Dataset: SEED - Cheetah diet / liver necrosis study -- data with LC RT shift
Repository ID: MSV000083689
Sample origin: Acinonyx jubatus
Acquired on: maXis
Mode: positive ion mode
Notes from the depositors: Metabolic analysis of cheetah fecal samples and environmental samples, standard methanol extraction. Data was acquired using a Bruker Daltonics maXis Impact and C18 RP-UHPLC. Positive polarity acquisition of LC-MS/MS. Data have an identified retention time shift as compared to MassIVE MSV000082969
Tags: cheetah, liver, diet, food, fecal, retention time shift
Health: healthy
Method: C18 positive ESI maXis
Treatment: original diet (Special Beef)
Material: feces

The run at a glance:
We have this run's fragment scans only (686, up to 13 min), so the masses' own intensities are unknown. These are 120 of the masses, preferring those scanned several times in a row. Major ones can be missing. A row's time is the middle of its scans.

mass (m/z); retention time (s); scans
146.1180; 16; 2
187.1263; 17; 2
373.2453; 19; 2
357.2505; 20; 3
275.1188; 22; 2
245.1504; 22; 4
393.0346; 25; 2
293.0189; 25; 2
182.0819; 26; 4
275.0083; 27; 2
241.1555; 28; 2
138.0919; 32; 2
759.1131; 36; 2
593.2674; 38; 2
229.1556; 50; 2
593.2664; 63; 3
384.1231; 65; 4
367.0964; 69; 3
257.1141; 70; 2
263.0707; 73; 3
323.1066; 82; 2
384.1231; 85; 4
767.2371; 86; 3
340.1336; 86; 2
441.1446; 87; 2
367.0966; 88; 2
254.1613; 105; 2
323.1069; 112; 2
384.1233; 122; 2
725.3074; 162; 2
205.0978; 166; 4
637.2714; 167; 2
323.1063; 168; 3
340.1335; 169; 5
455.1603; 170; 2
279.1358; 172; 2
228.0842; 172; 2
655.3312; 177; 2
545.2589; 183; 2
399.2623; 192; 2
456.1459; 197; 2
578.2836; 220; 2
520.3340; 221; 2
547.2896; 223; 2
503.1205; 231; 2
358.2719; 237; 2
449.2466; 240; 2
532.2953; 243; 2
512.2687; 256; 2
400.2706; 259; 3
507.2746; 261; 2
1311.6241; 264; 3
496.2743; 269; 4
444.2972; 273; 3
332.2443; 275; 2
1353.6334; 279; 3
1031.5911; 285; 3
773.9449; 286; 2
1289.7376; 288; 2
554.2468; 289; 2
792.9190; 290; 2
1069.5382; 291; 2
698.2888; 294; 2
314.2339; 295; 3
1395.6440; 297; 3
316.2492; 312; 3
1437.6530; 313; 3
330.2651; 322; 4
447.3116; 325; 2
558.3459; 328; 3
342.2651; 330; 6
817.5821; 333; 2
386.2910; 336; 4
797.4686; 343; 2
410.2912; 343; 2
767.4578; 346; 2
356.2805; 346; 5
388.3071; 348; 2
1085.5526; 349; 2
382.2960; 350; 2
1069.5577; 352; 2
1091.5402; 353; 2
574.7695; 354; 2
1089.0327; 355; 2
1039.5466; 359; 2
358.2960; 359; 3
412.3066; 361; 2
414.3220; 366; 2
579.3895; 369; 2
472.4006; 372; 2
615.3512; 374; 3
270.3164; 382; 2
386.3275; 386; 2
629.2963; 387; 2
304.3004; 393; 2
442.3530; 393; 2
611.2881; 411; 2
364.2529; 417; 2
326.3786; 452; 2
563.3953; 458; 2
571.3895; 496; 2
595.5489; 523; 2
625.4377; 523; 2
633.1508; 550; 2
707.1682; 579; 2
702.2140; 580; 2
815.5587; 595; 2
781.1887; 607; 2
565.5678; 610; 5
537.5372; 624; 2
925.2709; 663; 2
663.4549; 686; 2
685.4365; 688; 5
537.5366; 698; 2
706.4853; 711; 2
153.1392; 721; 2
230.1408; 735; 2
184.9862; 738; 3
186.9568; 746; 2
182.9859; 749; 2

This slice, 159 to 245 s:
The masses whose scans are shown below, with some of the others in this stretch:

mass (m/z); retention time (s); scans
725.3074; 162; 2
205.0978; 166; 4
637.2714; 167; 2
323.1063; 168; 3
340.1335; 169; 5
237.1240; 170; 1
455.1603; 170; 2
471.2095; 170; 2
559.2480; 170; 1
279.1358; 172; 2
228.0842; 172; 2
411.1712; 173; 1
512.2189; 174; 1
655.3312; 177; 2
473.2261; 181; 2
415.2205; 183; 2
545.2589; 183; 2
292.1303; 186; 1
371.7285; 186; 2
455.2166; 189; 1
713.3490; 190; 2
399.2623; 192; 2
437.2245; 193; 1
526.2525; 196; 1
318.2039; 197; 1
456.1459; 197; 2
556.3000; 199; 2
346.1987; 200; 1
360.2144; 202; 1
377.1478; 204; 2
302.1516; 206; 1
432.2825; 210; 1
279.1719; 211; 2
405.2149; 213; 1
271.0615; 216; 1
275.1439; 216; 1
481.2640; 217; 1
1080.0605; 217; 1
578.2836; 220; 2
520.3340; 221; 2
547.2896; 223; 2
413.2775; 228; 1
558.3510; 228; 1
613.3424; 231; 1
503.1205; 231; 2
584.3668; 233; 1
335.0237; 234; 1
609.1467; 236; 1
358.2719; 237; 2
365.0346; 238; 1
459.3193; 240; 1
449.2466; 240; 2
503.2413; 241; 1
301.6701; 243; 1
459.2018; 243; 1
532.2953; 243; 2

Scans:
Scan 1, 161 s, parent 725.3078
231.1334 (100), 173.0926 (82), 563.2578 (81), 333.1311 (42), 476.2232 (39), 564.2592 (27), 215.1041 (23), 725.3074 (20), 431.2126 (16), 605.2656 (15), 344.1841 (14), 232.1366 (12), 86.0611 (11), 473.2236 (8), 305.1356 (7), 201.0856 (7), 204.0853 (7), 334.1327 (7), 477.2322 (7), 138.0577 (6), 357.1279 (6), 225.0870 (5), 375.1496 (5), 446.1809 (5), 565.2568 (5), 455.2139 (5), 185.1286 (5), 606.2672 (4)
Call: Tentative composition C29H49N4O17+. Estimated probability 0.71.
Annotated peaks: 86.0611 C4H8NO+ | 173.0926 C7H13N2O3+ | 185.1286 C9H17N2O2+ | 215.1041 C9H15N2O4+ | 225.0870 C10H13N2O4+ | 231.1334 C10H19N2O4+ | 344.1841 C15H26N3O6+ | 446.1809 C18H28N3O10+ | 725.3074 precursor

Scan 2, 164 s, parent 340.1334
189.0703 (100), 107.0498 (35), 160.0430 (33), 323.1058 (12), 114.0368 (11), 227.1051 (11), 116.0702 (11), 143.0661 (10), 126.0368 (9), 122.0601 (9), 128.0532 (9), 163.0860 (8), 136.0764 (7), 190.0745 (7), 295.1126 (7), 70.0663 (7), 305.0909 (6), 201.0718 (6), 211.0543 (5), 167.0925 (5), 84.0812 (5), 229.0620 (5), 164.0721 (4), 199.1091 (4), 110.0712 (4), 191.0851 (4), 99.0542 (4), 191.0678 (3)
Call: Tentatively CC1(C)SC(CNC(=O)C(N)c2ccc(O)cc2)NC1C(=O)O (C15H21N3O4S, [M+H]+). Estimated probability 0.60. Class: Carboxylic acids and derivatives.
Chance of each structure for C15H21N3O4S [M+H]+: CC1(C)SC(CNC(=O)C(N)c2ccc(O)cc2)NC1C(=O)O 0.60 | none of these 0.40
Annotated peaks: 70.0663 C4H8N+ | 84.0812 C5H10N+ | 107.0498 C7H7O+ | 110.0712 C5H8N3+ | 114.0368 C5H8NS+ | 116.0702 C5H10NO2+ | 122.0601 C7H8NO+ | 126.0368 C6H8NS+ | 128.0532 C6H10NS+ | 136.0764 C8H10NO+ | 160.0430 C6H10NO2S+ (loss of C9H12N2O2) | 164.0721 C9H10NO2+ (loss of C6H12N2O2S) | 189.0703 C7H13N2O2S+ (loss of C8H9NO2) | 199.1091 C9H15N2O3+ (loss of C6H7NOS) | 201.0718 C8H13N2O2S+ (loss of C7H9NO2) | 211.0543 C9H11N2O2S+ (loss of C6H11NO2) | 227.1051 C10H15N2O4+ (loss of C5H7NS) | 229.0620 C12H9N2O3+ | 295.1126 C14H19N2O3S+ (loss of CH3NO) | 323.1058 C15H19N2O4S+ (loss of NH3)

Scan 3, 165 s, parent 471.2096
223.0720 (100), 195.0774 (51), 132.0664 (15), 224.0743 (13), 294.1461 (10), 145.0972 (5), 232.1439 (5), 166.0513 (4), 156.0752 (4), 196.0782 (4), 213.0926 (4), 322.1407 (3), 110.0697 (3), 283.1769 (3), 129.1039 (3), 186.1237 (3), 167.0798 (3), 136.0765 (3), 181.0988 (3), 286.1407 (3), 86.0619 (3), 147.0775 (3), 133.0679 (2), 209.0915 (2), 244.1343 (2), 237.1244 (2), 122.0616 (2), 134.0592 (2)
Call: Small ions: 145.0972 C6H13N2O2+, 132.0664 C5H10NO3+. Formula: undetermined. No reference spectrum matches.

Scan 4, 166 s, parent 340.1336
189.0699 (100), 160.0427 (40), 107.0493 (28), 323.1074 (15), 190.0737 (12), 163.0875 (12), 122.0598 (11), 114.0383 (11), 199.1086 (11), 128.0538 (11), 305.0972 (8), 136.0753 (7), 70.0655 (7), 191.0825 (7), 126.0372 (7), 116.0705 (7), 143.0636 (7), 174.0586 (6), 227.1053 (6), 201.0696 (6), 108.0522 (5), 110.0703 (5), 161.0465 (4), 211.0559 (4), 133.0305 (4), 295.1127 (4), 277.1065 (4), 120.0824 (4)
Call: Tentatively CC1(C)SC(CNC(=O)C(N)c2ccc(O)cc2)NC1C(=O)O (C15H21N3O4S, [M+H]+). Estimated probability 0.61.
Chance of each structure for C15H21N3O4S [M+H]+: CC1(C)SC(CNC(=O)C(N)c2ccc(O)cc2)NC1C(=O)O 0.61 | none of these 0.39
Annotated peaks: 70.0655 C4H8N+ | 107.0493 C7H7O+ | 114.0383 C5H8NS+ | 116.0705 C5H10NO2+ | 122.0598 C7H8NO+ | 126.0372 C6H8NS+ | 128.0538 C6H10NS+ | 136.0753 C8H10NO+ | 143.0636 C6H11N2S+ (loss of C9H11NO4) | 160.0427 C6H10NO2S+ (loss of C9H12N2O2) | 163.0875 C9H11N2O+ (loss of C6H11NO3S) | 174.0586 C7H12NO2S+ (loss of C8H10N2O2) | 189.0699 C7H13N2O2S+ (loss of C8H9NO2) | 191.0825 C10H11N2O2+ (loss of C5H11NO2S) | 199.1086 C9H15N2O3+ (loss of C6H7NOS) | 201.0696 C8H13N2O2S+ (loss of C7H9NO2) | 211.0559 C9H11N2O2S+ (loss of C6H11NO2) | 305.0972 C15H17N2O3S+ (loss of H2O + NH3) | 323.1074 C15H19N2O4S+ (loss of NH3)

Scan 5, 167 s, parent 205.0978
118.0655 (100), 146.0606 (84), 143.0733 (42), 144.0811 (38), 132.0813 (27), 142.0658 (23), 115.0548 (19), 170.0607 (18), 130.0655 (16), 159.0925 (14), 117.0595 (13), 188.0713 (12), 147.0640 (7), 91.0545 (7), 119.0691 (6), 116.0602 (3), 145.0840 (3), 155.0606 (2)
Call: Tryptophan, C11H12N2O2, [M+H]+, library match (level 2). SMILES NC(Cc1c[nH]c2ccccc12)C(=O)O.
Annotated peaks: 91.0545 C7H7+ (loss of C4H6N2O2) | 115.0548 C9H7+ (loss of C2H6N2O2) | 118.0655 C8H8N+ (*c1c[nH]c2ccccc12) | 130.0655 C9H8N+ indolylmethyl (quinolinium) | 132.0813 C9H10N+ (*Cc1c[nH]c2ccccc12) | 142.0658 C10H8N+ (loss of CH5NO2) | 143.0733 C10H9N+• | 144.0811 C10H10N+ (loss of CH3NO2) | 146.0606 C9H8NO+ (loss of C2H5NO) | 159.0925 C10H11N2+ tryptophan immonium | 170.0607 C11H8NO+ (loss of H2O + NH3) | 188.0713 C11H10NO2+ (loss of NH3)

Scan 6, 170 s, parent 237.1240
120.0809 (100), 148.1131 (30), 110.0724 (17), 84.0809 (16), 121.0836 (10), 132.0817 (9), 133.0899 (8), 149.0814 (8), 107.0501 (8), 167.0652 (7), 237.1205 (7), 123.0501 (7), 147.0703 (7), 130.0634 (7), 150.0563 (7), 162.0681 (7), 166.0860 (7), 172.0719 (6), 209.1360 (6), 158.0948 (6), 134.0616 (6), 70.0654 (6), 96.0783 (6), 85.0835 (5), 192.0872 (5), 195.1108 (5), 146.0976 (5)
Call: Likely formula C12H16N2O3 ([M+H]+, ion C12H17N2O3+). Estimated probability 0.91.
Annotated peaks: 70.0654 C4H8N+ (loss of C8H9NO3) | 84.0809 C5H10N+ (loss of C7H7NO3) | 107.0501 C7H7O+ (loss of C5H10N2O2) | 120.0809 C8H10N+ (loss of C4H7NO3) | 132.0817 C9H10N+ (loss of C3H7NO3) | 134.0616 C8H8NO+ (loss of C4H9NO2) | 146.0976 C10H12N+ (loss of C2H5NO3) | 148.1131 C10H14N+ (loss of C2H3NO3) | 150.0563 C8H8NO2+ (loss of C4H9NO) | 166.0860 C9H12NO2+ (loss of C3H5NO)

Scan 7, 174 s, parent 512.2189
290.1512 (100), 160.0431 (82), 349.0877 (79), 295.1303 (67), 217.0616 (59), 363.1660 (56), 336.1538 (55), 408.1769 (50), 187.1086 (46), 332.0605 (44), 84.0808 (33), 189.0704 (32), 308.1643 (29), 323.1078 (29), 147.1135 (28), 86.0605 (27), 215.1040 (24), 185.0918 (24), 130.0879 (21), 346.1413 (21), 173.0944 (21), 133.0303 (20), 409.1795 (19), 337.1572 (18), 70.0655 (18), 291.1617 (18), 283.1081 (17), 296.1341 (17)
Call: [M+H]+ of C22H33N5O7S; a weak lead is amoxicilloyl-lysine, CC1(C)SC(C(NC(=O)C(N)c2ccc(O)cc2)C(=O)NCCCCC(N)C(=O)O)NC1C(=O)O or something close to it. Estimated probability 0.61.
Annotated peaks: 70.0655 C4H8N+ | 84.0808 C5H10N+ | 86.0605 C4H8NO+ | 130.0879 C6H12NO2+ | 133.0303 C8H5O2+ | 147.1135 C6H15N2O2+ | 160.0431 C6H10NO2S+ | 173.0944 C10H11N3+• | 187.1086 C8H15N2O3+ | 215.1040 C9H15N2O4+ | 290.1512 C15H20N3O3+ | 295.1303 C14H19N2O5+ | 323.1078 C15H19N2O4S+ (loss of C7H15N3O3) | 349.0877 C16H17N2O5S+ (loss of C6H17N3O2) | 408.1769 C19H26N3O7+ (loss of C3H8N2S)

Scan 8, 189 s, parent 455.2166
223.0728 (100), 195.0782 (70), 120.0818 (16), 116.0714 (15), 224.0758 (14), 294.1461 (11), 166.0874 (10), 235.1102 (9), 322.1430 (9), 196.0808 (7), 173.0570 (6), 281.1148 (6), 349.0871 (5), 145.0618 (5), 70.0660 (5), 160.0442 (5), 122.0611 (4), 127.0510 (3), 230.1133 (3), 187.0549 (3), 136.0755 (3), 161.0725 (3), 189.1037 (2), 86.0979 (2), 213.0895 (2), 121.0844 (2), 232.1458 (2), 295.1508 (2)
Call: Small ions: 120.0818 C8H10N+, 116.0714 C5H10NO2+, 70.0660 C4H8N+. Formula: undetermined. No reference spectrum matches.

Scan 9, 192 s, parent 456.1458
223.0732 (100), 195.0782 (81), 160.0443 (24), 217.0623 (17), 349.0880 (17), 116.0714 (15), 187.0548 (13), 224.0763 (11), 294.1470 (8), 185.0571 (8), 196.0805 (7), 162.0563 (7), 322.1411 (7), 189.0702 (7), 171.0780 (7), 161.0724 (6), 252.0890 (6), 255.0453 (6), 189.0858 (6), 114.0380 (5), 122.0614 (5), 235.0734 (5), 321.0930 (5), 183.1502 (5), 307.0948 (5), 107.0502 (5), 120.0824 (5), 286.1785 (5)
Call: Small ions: 122.0614 C7H8NO+, 116.0714 C5H10NO2+. Tentative formulas, best first: C19H26N3O8S+, score 0.14. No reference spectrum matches.

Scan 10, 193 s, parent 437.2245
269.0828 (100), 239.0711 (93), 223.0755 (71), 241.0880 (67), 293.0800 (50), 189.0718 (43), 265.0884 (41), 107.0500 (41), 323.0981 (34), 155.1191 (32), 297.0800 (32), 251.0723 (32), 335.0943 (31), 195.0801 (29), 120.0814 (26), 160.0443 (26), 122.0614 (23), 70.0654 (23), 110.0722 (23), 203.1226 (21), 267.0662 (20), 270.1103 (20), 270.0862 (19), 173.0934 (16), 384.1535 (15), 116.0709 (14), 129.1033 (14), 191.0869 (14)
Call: Small ions: 122.0614 C7H8NO+, 120.0814 C8H10N+, 116.0709 C5H10NO2+, 70.0654 C4H8N+. Formula: undetermined. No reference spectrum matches.

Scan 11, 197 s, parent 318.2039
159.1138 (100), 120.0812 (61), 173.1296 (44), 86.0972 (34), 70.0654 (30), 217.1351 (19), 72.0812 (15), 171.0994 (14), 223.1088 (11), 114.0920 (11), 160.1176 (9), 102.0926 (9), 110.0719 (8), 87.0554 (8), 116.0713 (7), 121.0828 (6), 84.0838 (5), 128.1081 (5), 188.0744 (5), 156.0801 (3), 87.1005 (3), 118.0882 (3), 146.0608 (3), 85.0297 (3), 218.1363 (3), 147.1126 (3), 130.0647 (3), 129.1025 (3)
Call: Likely formula C14H27N3O5 ([M+H]+, ion C14H28N3O5+). A better scan would help confirm this. Estimated probability 0.91.
Chance of each structure for C14H27N3O5 [M+H]+: Ser-Val-Leu, CC(C)CC(NC(=O)C(NC(=O)C(N)CO)C(C)C)C(=O)O 0.07 | Ser-Val-Ile, CCC(C)C(NC(=O)C(NC(=O)C(N)CO)C(C)C)C(=O)O 0.06 | Ser-Leu-Val, CC(C)CC(NC(=O)C(N)CO)C(=O)NC(C(=O)O)C(C)C 0.04 | none of these 0.83
Annotated peaks: 70.0654 C4H8N+ | 72.0812 C4H10N+ | 86.0972 C5H12N+ | 87.0554 C3H7N2O+ | 102.0926 C5H12NO+ | 110.0719 C5H8N3+ | 114.0920 C6H12NO+ | 116.0713 C5H10NO2+ | 120.0812 C8H10N+ | 128.1081 C7H14NO+ (loss of C7H14N2O4) | 159.1138 C7H15N2O2+ (loss of C7H13NO3) | 173.1296 C8H17N2O2+ (loss of C6H11NO3) | 217.1351 C13H17N2O+ | 223.1088 C11H15N2O3+

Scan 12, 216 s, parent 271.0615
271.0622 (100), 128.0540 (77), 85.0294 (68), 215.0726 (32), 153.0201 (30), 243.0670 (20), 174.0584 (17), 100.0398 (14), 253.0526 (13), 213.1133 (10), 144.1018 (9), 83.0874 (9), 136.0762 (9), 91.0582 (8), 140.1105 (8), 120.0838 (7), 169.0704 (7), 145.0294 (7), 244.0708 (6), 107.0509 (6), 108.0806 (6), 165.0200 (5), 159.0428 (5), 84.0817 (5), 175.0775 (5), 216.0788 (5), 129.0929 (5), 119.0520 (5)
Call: The ion is C15H11O5+. Estimated probability 0.99.
Annotated peaks: 85.0294 C4H5O2+ (loss of C11H6O3) | 107.0509 C7H7O+ (loss of C8H4O4) | 145.0294 C9H5O2+ (loss of C6H6O3) | 153.0201 C7H5O4+ (loss of C8H6O) | 165.0200 C8H5O4+ (loss of C7H6O) | 215.0726 C13H11O3+ (loss of C2O2) | 243.0670 C14H11O4+ (loss of CO) | 253.0526 C15H9O4+ (loss of H2O) | 271.0622 precursor

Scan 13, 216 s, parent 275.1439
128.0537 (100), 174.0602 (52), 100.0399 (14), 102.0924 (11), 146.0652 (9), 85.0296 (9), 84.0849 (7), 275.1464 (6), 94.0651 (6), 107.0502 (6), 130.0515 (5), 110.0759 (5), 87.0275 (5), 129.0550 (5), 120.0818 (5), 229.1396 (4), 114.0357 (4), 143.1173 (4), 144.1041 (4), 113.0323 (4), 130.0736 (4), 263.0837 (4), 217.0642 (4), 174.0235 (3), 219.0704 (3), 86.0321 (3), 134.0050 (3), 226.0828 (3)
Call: Tentative composition C12H23N2O3S+. Estimated probability 0.61.
Annotated peaks: 85.0296 C4H5O2+ (loss of C8H18N2OS) | 87.0275 C4H7S+ (loss of C8H16N2O3) | 94.0651 C6H8N+ (loss of C6H15NO3S) | 100.0399 C4H6NO2+ (loss of C8H17NOS) | 102.0924 C5H12NO+ (loss of C7H11NO2S) | 107.0502 C7H7O+ | 120.0818 C8H10N+ | 128.0537 C6H10NS+ (loss of C6H13NO3) | 130.0515 C5H8NO3+ (loss of C7H15NS) | 146.0652 C6H12NOS+ (loss of C6H11NO2) | 174.0602 C7H12NO2S+ (loss of C5H11NO) | 229.1396 C11H21N2OS+ (loss of CH2O2) | 275.1464 precursor

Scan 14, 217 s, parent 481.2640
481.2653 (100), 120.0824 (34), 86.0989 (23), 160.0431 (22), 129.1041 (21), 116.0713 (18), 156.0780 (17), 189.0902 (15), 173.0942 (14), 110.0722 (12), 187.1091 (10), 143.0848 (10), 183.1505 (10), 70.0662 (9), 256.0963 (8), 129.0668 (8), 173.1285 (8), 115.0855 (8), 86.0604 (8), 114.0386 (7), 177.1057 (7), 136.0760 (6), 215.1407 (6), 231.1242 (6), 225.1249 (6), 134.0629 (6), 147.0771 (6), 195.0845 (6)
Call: Small ions: 129.1041 C6H13N2O+, 120.0824 C8H10N+, 116.0713 C5H10NO2+, 86.0604 C4H8NO+, 70.0662 C4H8N+. Formula: undetermined. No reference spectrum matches.

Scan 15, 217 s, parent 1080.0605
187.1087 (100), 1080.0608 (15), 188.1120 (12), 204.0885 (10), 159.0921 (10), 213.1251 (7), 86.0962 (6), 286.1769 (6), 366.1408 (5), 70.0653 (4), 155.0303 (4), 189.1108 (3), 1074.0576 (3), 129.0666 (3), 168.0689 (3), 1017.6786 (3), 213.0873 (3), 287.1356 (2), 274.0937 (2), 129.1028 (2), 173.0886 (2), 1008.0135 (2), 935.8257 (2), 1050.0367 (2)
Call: Small ions: 159.0921 C10H11N2+, 86.0962 C5H12N+. Formula: undetermined. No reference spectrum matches.

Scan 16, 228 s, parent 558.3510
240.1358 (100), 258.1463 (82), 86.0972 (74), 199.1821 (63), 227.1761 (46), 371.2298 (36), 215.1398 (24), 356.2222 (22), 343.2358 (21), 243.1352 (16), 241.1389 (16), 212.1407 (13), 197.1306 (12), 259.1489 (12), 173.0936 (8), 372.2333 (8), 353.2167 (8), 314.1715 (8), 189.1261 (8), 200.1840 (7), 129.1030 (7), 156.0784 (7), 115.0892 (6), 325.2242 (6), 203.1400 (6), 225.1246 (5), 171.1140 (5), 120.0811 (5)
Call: Tentative composition C26H48N5O8+. This spectrum alone may not be enough to confirm it. Estimated probability 0.67.
Annotated peaks: 86.0972 C5H12N+ | 120.0811 C8H10N+ | 129.1030 C6H13N2O+ | 156.0784 C6H10N3O2+ | 171.1140 C8H15N2O2+ | 173.0936 C7H13N2O3+ | 197.1306 C10H17N2O2+ | 199.1821 C11H23N2O+ | 203.1400 C9H19N2O3+ | 212.1407 C10H18N3O2+ | 215.1398 C10H19N2O3+ | 225.1246 C11H17N2O3+ | 227.1761 C12H23N2O2+ | 240.1358 C11H18N3O3+ | 243.1352 C11H19N2O4+ | 258.1463 C11H20N3O4+ | 314.1715 C14H24N3O5+ | 343.2358 C16H31N4O4+ | 353.2167 C16H33O8+ | 356.2222 C17H30N3O5+ | 371.2298 C17H31N4O5+ (loss of C9H17NO3)

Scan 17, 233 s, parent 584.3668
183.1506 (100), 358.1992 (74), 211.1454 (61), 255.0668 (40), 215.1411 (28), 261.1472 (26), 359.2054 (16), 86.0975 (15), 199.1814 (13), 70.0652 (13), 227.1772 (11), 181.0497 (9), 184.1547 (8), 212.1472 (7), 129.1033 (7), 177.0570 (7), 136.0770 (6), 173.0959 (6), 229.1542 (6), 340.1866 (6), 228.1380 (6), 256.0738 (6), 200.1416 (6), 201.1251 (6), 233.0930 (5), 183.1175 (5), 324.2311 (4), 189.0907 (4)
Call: Tentative composition C28H50N5O8+. Estimated probability 0.54.
Annotated peaks: 70.0652 C4H8N+ | 86.0975 C5H12N+ | 129.1033 C6H13N2O+ | 136.0770 C8H10NO+ | 173.0959 C12H13O+ | 181.0497 C9H9O4+ | 183.1175 C14H15+ | 183.1506 C10H19N2O+ | 199.1814 C11H23N2O+ | 201.1251 C9H17N2O3+ | 211.1454 C11H19N2O2+ | 215.1411 C10H19N2O3+ | 227.1772 C12H23N2O2+ | 233.0930 C12H13N2O3+ | 256.0738 C13H10N3O3+ | 261.1472 C11H21N2O5+ | 358.1992 C16H28N3O6+

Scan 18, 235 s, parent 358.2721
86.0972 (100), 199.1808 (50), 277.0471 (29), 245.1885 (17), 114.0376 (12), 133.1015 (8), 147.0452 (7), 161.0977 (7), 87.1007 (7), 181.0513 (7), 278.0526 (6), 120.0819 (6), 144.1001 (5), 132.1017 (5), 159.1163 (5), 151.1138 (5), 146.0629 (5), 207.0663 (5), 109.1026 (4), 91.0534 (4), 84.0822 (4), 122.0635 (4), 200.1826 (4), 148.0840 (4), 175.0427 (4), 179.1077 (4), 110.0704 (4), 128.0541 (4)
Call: Likely formula C18H35N3O4 ([M+H]+, ion C18H36N3O4+). A better scan would help confirm this. Estimated probability 0.87.
Chance of each structure for C18H35N3O4 [M+H]+: Leu-leu-leu, CC(C)CC(N)C(=O)NC(CC(C)C)C(=O)NC(CC(C)C)C(=O)O 0.10 | Leu-Leu-Ile, CCC(C)C(NC(=O)C(CC(C)C)NC(=O)C(N)CC(C)C)C(=O)O 0.03 | Ile-Ile-Ile, CCC(C)C(N)C(=O)NC(C(=O)NC(C(=O)O)C(C)CC)C(C)CC 0.03 | none of these 0.84
Annotated peaks: 84.0822 C5H10N+ | 86.0972 C5H12N+ | 109.1026 C8H13+ | 120.0819 C8H10N+ | 132.1017 C6H14NO2+ | 133.1015 C10H13+ | 147.0452 C9H7O2+ | 159.1163 C12H15+ | 161.0977 C11H13O+ | 179.1077 C11H15O2+ | 181.0513 C9H9O4+ | 199.1808 C11H23N2O+ (loss of C7H13NO3) | 245.1885 C12H25N2O3+ (loss of C6H11NO)

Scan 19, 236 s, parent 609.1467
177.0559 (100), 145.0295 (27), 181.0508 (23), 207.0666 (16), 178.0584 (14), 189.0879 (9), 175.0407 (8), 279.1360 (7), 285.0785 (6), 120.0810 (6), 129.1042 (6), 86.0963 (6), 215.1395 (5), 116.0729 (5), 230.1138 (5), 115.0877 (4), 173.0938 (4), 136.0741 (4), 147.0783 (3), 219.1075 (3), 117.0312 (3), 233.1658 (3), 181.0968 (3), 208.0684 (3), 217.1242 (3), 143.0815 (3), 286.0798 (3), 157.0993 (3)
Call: Tentative composition C27H29O16+. Estimated probability 0.73.
Annotated peaks: 145.0295 C9H5O2+ | 175.0407 C10H7O3+ | 177.0559 C10H9O3+ | 181.0508 C9H9O4+ | 207.0666 C11H11O4+ | 285.0785 C16H13O5+

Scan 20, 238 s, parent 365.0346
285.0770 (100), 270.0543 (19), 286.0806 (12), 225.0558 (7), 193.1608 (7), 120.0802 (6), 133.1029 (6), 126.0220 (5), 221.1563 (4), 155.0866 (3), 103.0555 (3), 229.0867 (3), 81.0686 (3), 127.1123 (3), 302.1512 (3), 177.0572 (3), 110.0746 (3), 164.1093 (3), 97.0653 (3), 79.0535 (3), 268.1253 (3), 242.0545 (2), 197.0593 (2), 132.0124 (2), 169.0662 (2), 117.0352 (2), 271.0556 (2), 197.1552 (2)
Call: Likely formula C16H12O8S ([M+H]+, ion C16H13O8S+). Estimated probability 0.82.
Annotated peaks: 225.0558 C14H9O3+ (loss of C2H4O5S) | 270.0543 C15H10O5+• | 285.0770 C16H13O5+ (loss of SO3)

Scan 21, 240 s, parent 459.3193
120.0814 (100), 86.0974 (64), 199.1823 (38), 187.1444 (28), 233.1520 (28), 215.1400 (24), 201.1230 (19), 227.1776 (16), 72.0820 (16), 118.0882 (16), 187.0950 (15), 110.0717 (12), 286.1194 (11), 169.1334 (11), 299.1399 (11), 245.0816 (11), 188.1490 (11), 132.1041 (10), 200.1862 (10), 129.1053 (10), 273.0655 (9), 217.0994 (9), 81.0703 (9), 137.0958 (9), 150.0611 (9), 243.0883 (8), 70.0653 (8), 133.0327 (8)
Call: Likely formula C22H42N4O6 ([M+H]+, ion C22H43N4O6+). A better scan would help confirm this. Estimated probability 0.91.
Annotated peaks: 70.0653 C4H8N+ | 72.0820 C4H10N+ | 81.0703 C6H9+ | 86.0974 C5H12N+ | 110.0717 C5H8N3+ | 120.0814 C8H10N+ | 137.0958 C9H13O+ | 169.1334 C9H17N2O+ | 187.1444 C9H19N2O2+ | 199.1823 C11H23N2O+ | 201.1230 C9H17N2O3+ | 215.1400 C10H19N2O3+ | 217.0994 C12H13N2O2+ | 227.1776 C12H23N2O2+ | 233.1520 C10H21N2O4+ | 286.1194 C12H18N2O6+• | 299.1399 C14H21NO6+•

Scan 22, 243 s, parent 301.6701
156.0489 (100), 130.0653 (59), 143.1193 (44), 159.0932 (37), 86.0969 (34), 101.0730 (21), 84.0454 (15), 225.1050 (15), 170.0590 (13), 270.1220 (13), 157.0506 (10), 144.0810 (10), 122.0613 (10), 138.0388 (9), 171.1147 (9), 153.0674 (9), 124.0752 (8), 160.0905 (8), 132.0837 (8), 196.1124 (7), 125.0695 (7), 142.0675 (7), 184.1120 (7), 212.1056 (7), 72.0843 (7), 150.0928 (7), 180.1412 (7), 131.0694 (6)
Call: Small ions: 86.0969 C5H12N+, 84.0454 C4H6NO+. Formula: undetermined. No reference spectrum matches.

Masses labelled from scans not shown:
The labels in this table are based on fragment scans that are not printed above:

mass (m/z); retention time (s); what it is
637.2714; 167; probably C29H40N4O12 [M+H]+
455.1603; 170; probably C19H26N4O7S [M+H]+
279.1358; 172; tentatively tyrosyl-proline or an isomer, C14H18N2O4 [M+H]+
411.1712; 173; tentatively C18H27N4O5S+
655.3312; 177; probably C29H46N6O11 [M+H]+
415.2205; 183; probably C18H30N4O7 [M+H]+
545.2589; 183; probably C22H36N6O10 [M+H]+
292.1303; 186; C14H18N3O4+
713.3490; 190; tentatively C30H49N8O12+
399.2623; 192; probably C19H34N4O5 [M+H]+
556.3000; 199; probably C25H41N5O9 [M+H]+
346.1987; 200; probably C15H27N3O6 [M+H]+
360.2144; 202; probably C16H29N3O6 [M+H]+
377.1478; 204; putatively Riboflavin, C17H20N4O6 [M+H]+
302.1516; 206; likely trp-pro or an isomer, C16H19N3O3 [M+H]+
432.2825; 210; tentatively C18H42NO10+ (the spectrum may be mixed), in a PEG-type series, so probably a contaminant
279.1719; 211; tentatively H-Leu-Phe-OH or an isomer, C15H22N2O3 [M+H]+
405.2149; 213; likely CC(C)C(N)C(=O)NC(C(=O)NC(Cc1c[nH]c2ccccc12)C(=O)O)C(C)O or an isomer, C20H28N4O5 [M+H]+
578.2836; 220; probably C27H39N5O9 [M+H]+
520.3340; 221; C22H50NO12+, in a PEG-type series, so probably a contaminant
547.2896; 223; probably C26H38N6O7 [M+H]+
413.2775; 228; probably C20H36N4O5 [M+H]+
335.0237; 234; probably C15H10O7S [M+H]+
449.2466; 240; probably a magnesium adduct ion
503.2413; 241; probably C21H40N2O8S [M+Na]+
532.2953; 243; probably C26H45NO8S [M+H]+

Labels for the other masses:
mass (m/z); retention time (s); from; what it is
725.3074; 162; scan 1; tentatively C29H49N4O17+
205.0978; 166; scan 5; putatively Tryptophan, C11H12N2O2 [M+H]+
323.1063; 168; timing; probably [M+H-NH3]+ of the molecule that gives 340.1335 (tentatively CC1(C)SC(CNC(=O)C(N)c2ccc(O)cc2)NC1C(=O)O)
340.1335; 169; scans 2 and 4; tentatively CC1(C)SC(CNC(=O)C(N)c2ccc(O)cc2)NC1C(=O)O, C15H21N3O4S [M+H]+
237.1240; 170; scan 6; probably C12H16N2O3 [M+H]+
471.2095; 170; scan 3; no label
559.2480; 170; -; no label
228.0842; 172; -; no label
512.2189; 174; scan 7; tentatively amoxicilloyl-lysine or an isomer, C22H33N5O7S [M+H]+
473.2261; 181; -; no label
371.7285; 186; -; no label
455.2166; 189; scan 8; no label
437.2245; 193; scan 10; no label
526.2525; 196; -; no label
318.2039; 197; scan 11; probably C14H27N3O5 [M+H]+
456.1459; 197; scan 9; no label
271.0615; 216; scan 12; C15H11O5+
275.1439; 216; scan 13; tentatively C12H23N2O3S+
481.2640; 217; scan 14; no label
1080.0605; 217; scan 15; no label
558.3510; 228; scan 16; tentatively C26H48N5O8+
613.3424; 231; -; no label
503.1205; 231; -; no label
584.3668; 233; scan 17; tentatively C28H50N5O8+
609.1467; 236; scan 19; tentatively C27H29O16+
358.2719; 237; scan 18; probably C18H35N3O4 [M+H]+
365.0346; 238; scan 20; probably C16H12O8S [M+H]+
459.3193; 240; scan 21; probably C22H42N4O6 [M+H]+
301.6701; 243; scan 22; no label
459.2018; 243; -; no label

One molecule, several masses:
- At 169 s, 2 masses probably come from one molecule, tentatively CC1(C)SC(CNC(=O)C(N)c2ccc(O)cc2)NC1C(=O)O (C15H21N3O4S): 340.1335 [M+H]+ and 323.1063 [M+H-NH3]+.